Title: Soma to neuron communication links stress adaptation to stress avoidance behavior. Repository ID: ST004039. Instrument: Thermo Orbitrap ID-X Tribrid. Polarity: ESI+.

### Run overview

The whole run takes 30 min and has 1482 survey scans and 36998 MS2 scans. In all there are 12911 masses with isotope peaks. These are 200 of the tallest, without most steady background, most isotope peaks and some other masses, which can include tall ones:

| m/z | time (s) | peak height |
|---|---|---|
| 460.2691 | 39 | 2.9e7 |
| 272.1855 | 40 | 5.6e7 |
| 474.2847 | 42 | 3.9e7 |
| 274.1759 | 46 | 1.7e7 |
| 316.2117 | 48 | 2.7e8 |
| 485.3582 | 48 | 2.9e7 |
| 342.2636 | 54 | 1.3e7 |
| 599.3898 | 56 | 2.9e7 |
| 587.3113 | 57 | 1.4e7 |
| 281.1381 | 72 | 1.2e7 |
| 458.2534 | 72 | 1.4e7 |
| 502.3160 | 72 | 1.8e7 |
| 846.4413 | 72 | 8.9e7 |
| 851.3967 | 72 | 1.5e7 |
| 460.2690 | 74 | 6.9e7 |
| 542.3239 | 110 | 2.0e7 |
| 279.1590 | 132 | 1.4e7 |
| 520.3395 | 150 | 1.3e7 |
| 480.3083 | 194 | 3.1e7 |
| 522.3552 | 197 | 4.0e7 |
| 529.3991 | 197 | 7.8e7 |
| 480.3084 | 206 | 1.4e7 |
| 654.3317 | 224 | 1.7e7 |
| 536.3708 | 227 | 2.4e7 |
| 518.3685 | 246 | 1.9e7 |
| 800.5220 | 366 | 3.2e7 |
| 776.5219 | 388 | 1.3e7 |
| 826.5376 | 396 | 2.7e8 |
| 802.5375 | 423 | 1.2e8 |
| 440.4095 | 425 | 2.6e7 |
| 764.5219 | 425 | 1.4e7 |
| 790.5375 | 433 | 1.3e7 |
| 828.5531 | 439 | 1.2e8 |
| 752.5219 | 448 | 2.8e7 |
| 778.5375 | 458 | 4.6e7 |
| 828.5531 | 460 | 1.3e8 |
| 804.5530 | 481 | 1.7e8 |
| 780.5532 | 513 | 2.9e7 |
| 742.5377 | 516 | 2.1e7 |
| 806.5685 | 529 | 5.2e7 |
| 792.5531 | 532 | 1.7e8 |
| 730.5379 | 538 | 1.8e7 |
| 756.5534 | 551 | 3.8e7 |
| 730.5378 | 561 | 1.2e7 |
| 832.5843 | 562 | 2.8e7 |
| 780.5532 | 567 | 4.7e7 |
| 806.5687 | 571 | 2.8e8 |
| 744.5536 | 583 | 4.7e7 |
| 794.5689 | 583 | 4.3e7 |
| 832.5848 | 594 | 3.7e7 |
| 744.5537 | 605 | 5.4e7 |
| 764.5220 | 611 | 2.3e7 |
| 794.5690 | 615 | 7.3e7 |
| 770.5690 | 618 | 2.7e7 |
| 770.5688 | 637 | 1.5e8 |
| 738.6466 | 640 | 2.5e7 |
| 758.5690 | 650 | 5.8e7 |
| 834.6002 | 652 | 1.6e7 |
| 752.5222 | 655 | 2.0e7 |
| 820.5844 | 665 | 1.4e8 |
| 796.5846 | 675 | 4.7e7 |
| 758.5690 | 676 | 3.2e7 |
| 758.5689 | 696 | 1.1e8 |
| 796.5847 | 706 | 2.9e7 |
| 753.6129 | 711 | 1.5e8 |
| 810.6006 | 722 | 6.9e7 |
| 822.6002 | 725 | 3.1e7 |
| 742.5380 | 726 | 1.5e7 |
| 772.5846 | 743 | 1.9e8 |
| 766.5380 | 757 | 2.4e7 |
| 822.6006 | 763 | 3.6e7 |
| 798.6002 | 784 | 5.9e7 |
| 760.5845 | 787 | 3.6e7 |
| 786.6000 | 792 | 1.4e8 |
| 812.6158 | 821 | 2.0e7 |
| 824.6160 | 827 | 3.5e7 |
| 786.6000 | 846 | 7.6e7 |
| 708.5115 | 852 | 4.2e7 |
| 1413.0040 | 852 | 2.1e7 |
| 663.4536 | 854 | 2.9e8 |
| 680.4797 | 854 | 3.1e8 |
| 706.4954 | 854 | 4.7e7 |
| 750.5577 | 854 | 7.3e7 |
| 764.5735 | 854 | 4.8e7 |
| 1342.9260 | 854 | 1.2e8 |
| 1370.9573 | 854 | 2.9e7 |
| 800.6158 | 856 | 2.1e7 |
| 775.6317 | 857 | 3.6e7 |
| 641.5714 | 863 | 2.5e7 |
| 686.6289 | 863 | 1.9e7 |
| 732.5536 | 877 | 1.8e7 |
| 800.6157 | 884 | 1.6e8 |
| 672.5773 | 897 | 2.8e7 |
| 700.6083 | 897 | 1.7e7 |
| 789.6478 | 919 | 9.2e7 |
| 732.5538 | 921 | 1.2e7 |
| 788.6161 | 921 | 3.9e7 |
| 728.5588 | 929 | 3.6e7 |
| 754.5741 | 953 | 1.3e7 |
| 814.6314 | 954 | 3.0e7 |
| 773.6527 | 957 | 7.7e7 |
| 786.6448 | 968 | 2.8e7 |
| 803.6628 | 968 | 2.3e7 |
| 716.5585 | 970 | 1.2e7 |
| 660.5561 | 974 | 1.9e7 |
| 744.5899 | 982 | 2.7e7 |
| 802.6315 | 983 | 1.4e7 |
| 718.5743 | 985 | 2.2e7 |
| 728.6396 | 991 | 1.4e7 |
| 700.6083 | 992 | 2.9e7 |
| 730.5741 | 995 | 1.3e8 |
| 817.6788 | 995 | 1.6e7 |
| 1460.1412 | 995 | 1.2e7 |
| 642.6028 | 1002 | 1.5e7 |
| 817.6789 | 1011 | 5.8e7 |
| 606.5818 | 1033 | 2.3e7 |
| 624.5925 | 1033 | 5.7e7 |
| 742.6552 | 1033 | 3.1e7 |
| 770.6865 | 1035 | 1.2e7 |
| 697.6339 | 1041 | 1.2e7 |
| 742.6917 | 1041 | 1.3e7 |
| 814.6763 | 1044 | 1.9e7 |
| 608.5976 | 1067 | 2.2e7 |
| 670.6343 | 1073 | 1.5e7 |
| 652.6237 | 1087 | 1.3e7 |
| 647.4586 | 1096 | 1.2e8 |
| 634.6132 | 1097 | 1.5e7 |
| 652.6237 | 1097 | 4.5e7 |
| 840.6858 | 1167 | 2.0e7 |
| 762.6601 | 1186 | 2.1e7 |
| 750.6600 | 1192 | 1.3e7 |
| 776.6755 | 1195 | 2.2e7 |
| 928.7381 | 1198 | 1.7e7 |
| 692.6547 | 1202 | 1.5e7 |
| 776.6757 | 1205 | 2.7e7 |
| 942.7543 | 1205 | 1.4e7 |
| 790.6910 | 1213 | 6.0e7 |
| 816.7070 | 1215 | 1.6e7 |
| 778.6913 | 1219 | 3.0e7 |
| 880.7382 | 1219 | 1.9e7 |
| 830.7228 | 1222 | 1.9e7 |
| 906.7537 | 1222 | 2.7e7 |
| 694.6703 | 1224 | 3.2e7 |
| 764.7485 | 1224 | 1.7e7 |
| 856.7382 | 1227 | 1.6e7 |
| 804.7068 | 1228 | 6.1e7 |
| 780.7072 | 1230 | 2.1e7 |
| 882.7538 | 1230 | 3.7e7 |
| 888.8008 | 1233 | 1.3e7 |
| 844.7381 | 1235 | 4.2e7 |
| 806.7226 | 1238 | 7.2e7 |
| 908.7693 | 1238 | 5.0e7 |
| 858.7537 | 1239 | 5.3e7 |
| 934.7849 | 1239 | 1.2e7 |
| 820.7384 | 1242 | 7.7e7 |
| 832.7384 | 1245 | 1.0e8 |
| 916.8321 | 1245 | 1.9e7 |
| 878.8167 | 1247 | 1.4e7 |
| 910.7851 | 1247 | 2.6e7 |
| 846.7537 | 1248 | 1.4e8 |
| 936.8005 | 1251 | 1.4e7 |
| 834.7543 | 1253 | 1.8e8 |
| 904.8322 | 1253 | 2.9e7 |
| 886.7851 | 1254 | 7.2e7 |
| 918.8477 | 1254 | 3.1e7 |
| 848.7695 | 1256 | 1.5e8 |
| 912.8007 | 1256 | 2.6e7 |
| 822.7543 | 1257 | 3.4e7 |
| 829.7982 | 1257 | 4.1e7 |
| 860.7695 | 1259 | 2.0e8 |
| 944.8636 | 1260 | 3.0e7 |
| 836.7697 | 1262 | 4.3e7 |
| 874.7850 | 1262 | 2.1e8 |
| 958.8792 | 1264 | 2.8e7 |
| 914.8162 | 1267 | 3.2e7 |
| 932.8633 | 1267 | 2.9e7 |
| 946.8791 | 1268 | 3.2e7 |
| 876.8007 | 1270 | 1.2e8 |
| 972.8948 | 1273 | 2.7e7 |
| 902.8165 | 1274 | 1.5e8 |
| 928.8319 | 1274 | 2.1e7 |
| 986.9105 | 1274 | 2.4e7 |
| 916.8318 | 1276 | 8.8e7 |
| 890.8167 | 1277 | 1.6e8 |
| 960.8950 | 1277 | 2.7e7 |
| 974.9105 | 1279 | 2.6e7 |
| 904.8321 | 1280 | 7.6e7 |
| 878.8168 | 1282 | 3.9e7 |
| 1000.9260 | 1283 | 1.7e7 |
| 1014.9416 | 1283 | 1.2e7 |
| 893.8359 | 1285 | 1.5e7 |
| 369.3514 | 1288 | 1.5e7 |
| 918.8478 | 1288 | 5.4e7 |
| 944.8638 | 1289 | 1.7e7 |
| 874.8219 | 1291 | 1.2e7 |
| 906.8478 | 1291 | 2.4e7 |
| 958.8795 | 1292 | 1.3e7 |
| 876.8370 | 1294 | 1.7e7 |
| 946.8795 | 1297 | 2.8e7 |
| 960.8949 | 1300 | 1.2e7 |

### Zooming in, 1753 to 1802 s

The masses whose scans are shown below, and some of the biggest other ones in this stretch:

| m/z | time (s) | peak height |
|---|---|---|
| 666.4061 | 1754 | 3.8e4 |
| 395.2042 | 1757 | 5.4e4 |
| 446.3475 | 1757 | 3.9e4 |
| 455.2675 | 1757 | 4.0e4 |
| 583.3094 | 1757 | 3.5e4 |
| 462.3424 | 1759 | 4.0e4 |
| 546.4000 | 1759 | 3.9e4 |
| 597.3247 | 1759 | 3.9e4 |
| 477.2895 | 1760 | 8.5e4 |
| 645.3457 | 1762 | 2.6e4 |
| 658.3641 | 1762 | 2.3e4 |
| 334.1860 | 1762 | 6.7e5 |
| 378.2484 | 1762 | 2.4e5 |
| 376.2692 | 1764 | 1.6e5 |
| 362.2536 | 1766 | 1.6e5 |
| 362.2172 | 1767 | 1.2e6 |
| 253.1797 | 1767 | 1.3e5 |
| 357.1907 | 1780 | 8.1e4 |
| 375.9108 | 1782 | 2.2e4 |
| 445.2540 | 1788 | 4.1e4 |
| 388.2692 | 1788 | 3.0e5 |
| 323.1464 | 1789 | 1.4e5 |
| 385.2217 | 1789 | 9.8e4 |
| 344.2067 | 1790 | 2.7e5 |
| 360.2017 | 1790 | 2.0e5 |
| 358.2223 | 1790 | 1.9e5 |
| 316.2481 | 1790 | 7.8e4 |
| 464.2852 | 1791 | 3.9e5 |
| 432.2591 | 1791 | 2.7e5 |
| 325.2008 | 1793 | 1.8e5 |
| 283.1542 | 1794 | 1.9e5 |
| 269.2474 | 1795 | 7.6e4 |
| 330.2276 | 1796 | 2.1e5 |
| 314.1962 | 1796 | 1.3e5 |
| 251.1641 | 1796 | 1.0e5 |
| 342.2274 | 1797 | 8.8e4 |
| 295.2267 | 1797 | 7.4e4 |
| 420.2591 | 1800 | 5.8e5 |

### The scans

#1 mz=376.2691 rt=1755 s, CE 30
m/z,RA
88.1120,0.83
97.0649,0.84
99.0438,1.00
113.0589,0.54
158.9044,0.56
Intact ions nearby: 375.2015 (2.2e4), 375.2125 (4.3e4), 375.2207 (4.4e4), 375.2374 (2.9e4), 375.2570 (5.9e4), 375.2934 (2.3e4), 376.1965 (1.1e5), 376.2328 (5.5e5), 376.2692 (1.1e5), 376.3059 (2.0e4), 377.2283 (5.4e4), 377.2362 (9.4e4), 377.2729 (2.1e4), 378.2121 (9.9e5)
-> Composition C19H38NO6+; not identified further. (p = 0.92).
Fragment ions:
- 88.1120 = C5H14N+
- 97.0649 = C6H9O+
- 99.0438 = C5H7O2+
- 113.0589 = C6H9O2+

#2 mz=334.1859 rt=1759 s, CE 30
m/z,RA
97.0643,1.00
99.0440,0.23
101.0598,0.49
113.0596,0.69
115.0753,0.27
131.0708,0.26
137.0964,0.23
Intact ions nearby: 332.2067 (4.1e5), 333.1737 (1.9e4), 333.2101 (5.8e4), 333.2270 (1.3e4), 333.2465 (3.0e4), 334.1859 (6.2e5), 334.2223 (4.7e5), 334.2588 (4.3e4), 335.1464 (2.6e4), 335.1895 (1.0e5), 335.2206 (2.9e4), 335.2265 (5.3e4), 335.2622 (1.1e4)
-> Composition C15H28NO7+; not identified further. (p = 0.97).
Fragment ions:
- 97.0643 = C6H9O+
- 99.0440 = C5H7O2+
- 101.0598 = C5H9O2+
- 113.0596 = C6H9O2+
- 115.0753 = C6H11O2+
- 131.0708 = C6H11O3+
- 137.0964 = C9H13O+

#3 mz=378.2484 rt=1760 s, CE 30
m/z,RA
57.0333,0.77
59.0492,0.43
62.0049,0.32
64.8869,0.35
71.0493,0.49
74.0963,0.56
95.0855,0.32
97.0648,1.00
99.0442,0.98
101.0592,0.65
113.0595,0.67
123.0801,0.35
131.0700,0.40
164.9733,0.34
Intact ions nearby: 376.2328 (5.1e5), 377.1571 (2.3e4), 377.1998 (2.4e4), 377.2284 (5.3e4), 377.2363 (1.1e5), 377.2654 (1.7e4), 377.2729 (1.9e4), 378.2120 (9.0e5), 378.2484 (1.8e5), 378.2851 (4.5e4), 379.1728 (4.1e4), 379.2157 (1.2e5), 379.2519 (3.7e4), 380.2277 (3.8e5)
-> Composition C18H36NO7+; not identified further. (p = 0.99).
Fragment ions:
- 57.0333 = C3H5O+
- 59.0492 = C3H7O+
- 71.0493 = C4H7O+
- 95.0855 = C7H11+
- 97.0648 = C6H9O+
- 99.0442 = C5H7O2+
- 101.0592 = C5H9O2+
- 113.0595 = C6H9O2+
- 123.0801 = C8H11O+
- 131.0700 = C6H11O3+

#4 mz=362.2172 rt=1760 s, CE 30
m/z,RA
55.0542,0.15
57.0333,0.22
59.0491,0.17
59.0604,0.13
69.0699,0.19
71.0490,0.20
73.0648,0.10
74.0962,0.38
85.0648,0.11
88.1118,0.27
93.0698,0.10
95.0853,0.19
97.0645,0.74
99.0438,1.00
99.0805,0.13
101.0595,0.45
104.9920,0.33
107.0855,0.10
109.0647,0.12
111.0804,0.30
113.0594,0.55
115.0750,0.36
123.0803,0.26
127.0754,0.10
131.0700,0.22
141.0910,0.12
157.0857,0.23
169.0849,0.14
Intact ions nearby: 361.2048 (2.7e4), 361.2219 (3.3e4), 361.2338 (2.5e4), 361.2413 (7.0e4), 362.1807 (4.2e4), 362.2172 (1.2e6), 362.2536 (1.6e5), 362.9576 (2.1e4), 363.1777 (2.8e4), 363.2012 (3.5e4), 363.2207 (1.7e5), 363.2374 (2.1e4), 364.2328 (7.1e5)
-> Composition C17H32NO7+; not identified further. (p = 0.98).
Fragment ions:
- 55.0542 = C4H7+
- 57.0333 = C3H5O+
- 59.0491 = C3H7O+
- 69.0699 = C5H9+
- 71.0490 = C4H7O+
- 73.0648 = C4H9O+
- 85.0648 = C5H9O+
- 93.0698 = C7H9+
- 95.0853 = C7H11+
- 97.0645 = C6H9O+
- 99.0438 = C5H7O2+
- 99.0805 = C6H11O+
- 101.0595 = C5H9O2+
- 107.0855 = C8H11+
- 109.0647 = C7H9O+
- 111.0804 = C7H11O+
- 113.0594 = C6H9O2+
- 115.0750 = C6H11O2+
- 123.0803 = C8H11O+
- 127.0754 = C7H11O2+
- 131.0700 = C6H11O3+
- 141.0910 = C8H13O2+
- 157.0857 = C8H13O3+
- 169.0849 = C9H13O3+

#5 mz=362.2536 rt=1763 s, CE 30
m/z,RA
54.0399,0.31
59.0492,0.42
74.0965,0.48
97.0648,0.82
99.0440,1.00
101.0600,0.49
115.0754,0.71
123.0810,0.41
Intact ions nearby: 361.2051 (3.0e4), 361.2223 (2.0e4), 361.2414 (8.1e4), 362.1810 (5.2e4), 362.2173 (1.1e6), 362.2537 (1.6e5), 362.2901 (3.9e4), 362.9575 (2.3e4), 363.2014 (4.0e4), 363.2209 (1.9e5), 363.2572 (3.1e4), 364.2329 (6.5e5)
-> Composition C18H36NO6+; not identified further. (p = 0.92).
Fragment ions:
- 59.0492 = C3H7O+
- 74.0965 = C4H12N+
- 97.0648 = C6H9O+
- 99.0440 = C5H7O2+
- 101.0600 = C5H9O2+
- 115.0754 = C6H11O2+
- 123.0810 = C8H11O+

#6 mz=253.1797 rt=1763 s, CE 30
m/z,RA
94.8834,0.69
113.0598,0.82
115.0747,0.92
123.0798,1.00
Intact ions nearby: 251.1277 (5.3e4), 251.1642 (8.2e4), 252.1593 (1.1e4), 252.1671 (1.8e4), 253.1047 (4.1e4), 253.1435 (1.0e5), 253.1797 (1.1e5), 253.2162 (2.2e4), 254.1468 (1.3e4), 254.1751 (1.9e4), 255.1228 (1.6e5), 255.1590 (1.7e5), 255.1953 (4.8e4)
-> Composition C15H25O3+; not identified further. (p = 0.97).
Fragment ions:
- 113.0598 = C6H9O2+
- 115.0747 = C6H11O2+
- 123.0798 = C8H11O+

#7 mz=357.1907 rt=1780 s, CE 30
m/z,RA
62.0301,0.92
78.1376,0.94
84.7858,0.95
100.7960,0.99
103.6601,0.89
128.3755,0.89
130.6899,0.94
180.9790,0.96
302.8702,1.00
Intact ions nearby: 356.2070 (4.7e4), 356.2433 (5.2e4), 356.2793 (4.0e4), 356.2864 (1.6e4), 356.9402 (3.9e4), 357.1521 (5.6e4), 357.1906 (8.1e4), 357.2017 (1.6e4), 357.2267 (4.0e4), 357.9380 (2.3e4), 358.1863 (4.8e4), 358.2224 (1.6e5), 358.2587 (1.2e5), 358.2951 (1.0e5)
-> Ion formula probably C18H29O7+. Another ion of the same compound would help confirm this. Much of the strong signal is not assigned to this ion. The spectrum may be mixed.

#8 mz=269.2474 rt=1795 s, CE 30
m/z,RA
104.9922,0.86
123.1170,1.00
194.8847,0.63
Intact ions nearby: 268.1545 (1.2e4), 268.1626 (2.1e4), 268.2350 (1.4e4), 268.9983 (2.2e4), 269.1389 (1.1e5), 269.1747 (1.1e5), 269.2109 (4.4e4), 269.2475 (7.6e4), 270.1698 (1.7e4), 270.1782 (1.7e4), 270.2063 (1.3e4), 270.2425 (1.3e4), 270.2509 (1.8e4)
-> Ion formula probably C17H33O2+. The spectrum may be mixed.

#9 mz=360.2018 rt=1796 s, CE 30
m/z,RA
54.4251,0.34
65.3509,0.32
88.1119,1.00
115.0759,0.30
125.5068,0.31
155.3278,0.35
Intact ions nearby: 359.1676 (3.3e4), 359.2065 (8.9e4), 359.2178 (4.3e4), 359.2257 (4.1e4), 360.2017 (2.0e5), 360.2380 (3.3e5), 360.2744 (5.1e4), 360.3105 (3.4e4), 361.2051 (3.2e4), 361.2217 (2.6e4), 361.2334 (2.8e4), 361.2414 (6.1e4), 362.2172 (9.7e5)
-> Ion formula probably C17H30NO7+. A better scan would help confirm this. Much of the strong signal is not assigned to this ion. The spectrum may be mixed.

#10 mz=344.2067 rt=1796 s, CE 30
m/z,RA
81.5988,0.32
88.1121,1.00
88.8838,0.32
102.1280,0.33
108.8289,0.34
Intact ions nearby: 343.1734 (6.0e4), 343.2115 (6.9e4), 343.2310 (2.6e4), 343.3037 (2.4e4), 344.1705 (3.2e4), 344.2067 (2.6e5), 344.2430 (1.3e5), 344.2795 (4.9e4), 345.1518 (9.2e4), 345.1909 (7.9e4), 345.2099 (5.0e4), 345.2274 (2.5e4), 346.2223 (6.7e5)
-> Ion formula probably C17H30NO6+. (p = 0.88).
Fragment ions:
- 88.1121 = C5H14N+
- 102.1280 = C6H16N+

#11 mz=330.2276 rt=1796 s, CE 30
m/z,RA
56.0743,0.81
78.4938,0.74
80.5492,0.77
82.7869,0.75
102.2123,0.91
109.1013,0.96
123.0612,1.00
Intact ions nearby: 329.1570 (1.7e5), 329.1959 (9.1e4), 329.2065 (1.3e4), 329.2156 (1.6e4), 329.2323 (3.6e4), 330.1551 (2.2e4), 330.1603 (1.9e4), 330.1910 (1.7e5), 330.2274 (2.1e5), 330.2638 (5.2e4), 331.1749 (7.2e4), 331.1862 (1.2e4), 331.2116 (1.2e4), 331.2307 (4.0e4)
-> Ion formula probably C17H32NO5+. A better scan would help confirm this. Much of the strong signal is not assigned to this ion. The spectrum may be mixed.

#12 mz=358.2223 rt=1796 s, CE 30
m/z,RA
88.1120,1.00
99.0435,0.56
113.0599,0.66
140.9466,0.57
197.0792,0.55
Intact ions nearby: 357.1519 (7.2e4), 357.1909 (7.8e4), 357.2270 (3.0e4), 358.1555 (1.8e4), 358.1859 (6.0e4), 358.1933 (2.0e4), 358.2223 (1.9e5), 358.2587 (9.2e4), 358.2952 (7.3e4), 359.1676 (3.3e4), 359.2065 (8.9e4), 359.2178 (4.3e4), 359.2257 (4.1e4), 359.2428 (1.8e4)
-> Ion formula probably C18H32NO6+. Another ion of the same compound would help confirm this. (p = 0.79) The spectrum may be mixed.
Fragment ions:
- 88.1120 = C5H14N+
- 99.0435 = C5H7O2+
- 113.0599 = C6H9O2+

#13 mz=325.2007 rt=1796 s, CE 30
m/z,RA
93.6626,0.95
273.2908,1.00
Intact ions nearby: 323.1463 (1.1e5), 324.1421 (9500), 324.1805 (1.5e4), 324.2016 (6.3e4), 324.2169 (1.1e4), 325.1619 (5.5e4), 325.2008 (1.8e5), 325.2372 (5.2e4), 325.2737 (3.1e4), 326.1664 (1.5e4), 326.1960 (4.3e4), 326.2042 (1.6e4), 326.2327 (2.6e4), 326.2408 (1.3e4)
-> Composition C18H29O5+; not identified further. A better scan would help confirm this. Much of the strong signal is not assigned to this ion.

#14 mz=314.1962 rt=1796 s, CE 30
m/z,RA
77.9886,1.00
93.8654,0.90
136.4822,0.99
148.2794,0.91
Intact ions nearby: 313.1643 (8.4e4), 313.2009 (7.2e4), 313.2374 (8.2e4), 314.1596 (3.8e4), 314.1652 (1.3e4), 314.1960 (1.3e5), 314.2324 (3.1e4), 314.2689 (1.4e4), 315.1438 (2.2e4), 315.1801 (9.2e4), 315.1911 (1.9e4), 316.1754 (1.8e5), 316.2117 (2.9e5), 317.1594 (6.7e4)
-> Ion formula probably C16H28NO5+. Another ion of the same compound would help confirm this. Much of the strong signal is not assigned to this ion.

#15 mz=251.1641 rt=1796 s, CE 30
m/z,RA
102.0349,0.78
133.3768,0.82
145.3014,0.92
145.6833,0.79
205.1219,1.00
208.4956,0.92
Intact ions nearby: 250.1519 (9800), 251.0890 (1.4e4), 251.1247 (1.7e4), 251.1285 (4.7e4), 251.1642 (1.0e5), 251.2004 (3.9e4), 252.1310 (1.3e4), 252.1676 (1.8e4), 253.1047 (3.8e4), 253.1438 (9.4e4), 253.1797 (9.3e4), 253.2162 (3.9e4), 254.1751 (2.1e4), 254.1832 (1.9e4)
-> Ion formula probably C15H23O3+. A better scan would help confirm this. Much of the strong signal is not assigned to this ion. The spectrum may be mixed.

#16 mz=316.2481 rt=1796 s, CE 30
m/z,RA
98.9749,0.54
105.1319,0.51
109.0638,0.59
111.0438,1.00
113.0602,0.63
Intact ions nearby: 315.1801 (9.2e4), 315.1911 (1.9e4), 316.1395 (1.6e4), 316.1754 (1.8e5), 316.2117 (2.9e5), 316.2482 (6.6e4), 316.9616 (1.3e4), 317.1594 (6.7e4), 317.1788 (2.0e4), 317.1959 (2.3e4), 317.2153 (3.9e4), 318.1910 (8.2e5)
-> Ion formula probably C17H34NO4+. (p = 0.72) The spectrum may be mixed.
Fragment ions:
- 109.0638 = C7H9O+
- 111.0438 = C6H7O2+
- 113.0602 = C6H9O2+

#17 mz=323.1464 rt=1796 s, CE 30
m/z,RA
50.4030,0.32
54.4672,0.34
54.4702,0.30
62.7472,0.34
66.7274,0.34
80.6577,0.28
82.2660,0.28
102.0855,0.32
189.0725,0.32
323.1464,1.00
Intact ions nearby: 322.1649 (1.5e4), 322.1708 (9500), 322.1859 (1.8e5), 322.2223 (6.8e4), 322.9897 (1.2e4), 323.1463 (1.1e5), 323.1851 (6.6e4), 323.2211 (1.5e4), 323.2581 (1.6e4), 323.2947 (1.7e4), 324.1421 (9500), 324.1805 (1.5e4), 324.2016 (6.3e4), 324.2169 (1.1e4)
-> Composition C15H24NaO6+; not identified further. Another ion of the same compound would help confirm this. Much of the strong signal is not assigned to this ion. The spectrum may be mixed.

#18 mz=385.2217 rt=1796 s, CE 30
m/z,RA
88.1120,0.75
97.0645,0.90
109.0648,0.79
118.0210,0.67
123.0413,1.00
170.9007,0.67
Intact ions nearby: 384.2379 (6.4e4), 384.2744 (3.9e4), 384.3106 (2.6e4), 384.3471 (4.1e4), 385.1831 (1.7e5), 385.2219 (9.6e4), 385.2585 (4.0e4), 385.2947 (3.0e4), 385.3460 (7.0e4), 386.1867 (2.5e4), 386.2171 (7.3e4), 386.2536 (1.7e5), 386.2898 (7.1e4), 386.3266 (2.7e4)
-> Ion formula probably C20H33O7+. Another ion of the same compound would help confirm this. Much of the strong signal is not assigned to this ion. The spectrum may be mixed.

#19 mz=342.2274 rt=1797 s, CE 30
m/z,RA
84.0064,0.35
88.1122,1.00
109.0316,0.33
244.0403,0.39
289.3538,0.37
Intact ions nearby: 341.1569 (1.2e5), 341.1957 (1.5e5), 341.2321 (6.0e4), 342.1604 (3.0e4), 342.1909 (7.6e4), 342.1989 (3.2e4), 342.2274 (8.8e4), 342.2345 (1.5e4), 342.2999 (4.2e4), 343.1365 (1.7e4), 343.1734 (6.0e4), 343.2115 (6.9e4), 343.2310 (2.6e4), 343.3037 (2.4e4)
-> Ion formula probably C18H32NO5+. Another ion of the same compound would help confirm this. The spectrum may be mixed.

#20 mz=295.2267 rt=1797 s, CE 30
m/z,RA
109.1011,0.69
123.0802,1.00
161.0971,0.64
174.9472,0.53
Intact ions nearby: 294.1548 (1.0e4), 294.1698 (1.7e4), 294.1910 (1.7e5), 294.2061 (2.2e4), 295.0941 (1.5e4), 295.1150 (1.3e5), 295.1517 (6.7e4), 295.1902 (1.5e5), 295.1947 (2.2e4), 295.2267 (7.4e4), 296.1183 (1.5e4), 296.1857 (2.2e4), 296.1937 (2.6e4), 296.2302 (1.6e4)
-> Ion formula probably C18H31O3+. (p = 0.70) The spectrum may be mixed.
Fragment ions:
- 109.1011 = C8H13+
- 123.0802 = C8H11O+
Possible structures for C18H30O3 [M+H]+ (probability):
- 26% CCCCC(C)CC1(CC)C=C(CC)C(=CC(=O)OC)O1
- 74% other

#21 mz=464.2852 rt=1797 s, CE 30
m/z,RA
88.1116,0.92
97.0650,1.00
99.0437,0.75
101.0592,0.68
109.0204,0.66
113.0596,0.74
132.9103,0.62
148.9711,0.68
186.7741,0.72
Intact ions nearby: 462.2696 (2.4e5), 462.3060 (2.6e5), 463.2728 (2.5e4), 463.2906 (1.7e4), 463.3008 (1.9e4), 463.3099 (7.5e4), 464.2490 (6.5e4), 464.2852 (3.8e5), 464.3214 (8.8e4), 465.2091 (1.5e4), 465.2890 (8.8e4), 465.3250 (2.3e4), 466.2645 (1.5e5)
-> Ion formula probably C22H42NO9+. Another ion of the same compound would help confirm this. (p = 0.67).
Fragment ions:
- 88.1116 = C5H14N+
- 97.0650 = C6H9O+
- 99.0437 = C5H7O2+
- 101.0592 = C5H9O2+
- 113.0596 = C6H9O2+

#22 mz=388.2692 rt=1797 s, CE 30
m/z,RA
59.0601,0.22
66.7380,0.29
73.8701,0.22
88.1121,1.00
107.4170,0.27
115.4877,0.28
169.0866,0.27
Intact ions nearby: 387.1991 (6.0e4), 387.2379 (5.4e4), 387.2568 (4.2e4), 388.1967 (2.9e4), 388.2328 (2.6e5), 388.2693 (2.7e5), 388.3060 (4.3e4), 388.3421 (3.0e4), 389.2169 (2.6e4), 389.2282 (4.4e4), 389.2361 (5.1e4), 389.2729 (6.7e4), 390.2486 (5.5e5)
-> Composition C20H38NO6+; not identified further. A better scan would help confirm this. Much of the strong signal is not assigned to this ion. The spectrum may be mixed.

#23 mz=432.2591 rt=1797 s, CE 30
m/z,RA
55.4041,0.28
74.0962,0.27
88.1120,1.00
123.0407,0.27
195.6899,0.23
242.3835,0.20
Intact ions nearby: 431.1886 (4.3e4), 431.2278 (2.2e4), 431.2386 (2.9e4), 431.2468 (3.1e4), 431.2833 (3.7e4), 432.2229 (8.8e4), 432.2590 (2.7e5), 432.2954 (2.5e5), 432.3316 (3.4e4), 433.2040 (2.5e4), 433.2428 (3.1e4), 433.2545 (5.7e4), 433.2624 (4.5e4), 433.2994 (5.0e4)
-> Ion formula probably C21H38NO8+. A better scan would help confirm this. (p = 0.77) The spectrum may be mixed.
Fragment ions:
- 74.0962 = C4H12N+
- 88.1120 = C5H14N+

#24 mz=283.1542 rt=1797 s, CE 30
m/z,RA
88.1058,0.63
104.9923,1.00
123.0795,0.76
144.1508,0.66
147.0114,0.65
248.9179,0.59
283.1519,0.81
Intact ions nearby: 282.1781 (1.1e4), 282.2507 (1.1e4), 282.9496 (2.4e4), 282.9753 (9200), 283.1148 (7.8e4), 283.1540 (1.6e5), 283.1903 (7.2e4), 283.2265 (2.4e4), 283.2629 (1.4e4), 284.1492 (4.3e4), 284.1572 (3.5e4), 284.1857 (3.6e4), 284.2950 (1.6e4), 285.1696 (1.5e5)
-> Composition C15H23O5+; not identified further. Possibly formed in the source. Much of the strong signal is not assigned to this ion. The spectrum may be mixed.

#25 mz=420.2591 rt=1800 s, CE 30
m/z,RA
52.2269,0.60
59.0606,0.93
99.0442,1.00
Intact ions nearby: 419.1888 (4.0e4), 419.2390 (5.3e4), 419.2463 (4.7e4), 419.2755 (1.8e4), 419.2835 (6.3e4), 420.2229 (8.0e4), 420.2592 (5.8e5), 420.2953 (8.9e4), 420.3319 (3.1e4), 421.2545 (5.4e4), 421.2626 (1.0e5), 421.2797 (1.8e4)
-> Composition C20H38NO8+; not identified further. A better scan would help confirm this. Much of the strong signal is not assigned to this ion.

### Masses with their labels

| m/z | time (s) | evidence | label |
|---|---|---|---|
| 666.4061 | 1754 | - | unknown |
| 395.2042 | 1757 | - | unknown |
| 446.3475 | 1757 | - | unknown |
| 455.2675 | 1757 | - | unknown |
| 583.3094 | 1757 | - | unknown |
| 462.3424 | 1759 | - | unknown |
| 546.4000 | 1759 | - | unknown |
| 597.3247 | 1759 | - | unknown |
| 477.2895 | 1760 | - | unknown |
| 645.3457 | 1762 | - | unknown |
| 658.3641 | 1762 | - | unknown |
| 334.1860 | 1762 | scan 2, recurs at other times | C15H28NO7+ (perhaps background, or a peak's tail) |
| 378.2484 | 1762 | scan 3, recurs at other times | C18H36NO7+ (perhaps background, or a peak's tail) |
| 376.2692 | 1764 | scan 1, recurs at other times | C19H38NO6+ (perhaps background, or a peak's tail) |
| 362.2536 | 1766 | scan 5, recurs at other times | C18H36NO6+ (perhaps background, or a peak's tail) |
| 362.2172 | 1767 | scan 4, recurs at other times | C17H32NO7+ (perhaps background, or a peak's tail) |
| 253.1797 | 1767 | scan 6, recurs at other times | C15H25O3+ (perhaps background, or a peak's tail) |
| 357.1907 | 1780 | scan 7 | tentatively C18H29O7+ (the spectrum may be mixed) |
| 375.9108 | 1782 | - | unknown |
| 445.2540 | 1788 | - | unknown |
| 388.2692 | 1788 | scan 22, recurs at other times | probably C20H38NO6+ (the spectrum may be mixed) (perhaps background, or a peak's tail) |
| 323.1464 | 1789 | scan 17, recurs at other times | probably C15H24NaO6+ (the spectrum may be mixed) (perhaps background, or a peak's tail) |
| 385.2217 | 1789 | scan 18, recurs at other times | tentatively C20H33O7+ (the spectrum may be mixed) (perhaps background, or a peak's tail) |
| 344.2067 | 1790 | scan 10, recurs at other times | tentatively C17H30NO6+ (perhaps background, or a peak's tail) |
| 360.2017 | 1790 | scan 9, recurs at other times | tentatively C17H30NO7+ (the spectrum may be mixed) (perhaps background, or a peak's tail) |
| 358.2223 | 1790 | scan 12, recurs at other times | tentatively C18H32NO6+ (the spectrum may be mixed) (perhaps background, or a peak's tail) |
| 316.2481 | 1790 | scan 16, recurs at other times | tentatively C17H34NO4+ (the spectrum may be mixed) (perhaps background, or a peak's tail) |
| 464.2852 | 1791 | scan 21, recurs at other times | tentatively C22H42NO9+ (perhaps background, or a peak's tail) |
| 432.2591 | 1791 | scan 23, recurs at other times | tentatively C21H38NO8+ (the spectrum may be mixed) (perhaps background, or a peak's tail) |
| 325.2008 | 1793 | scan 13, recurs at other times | probably C18H29O5+ (the spectrum may be mixed) (perhaps background, or a peak's tail) |
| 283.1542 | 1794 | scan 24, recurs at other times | probably C15H23O5+ (the spectrum may be mixed) (perhaps background, or a peak's tail) |
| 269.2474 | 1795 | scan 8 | tentatively C17H33O2+ (the spectrum may be mixed) |
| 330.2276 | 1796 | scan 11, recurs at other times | tentatively C17H32NO5+ (the spectrum may be mixed) (perhaps background, or a peak's tail) |
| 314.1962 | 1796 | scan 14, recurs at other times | tentatively C16H28NO5+ (the spectrum may be mixed) (perhaps background, or a peak's tail) |
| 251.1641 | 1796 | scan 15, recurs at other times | tentatively C15H23O3+ (the spectrum may be mixed) (perhaps background, or a peak's tail) |
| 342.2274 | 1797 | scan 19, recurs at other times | tentatively C18H32NO5+ (the spectrum may be mixed) (perhaps background, or a peak's tail) |
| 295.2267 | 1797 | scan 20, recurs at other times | tentatively C18H31O3+ (the spectrum may be mixed) (perhaps background, or a peak's tail) |
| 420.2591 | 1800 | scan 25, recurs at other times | probably C20H38NO8+ (the spectrum may be mixed) (perhaps background, or a peak's tail) |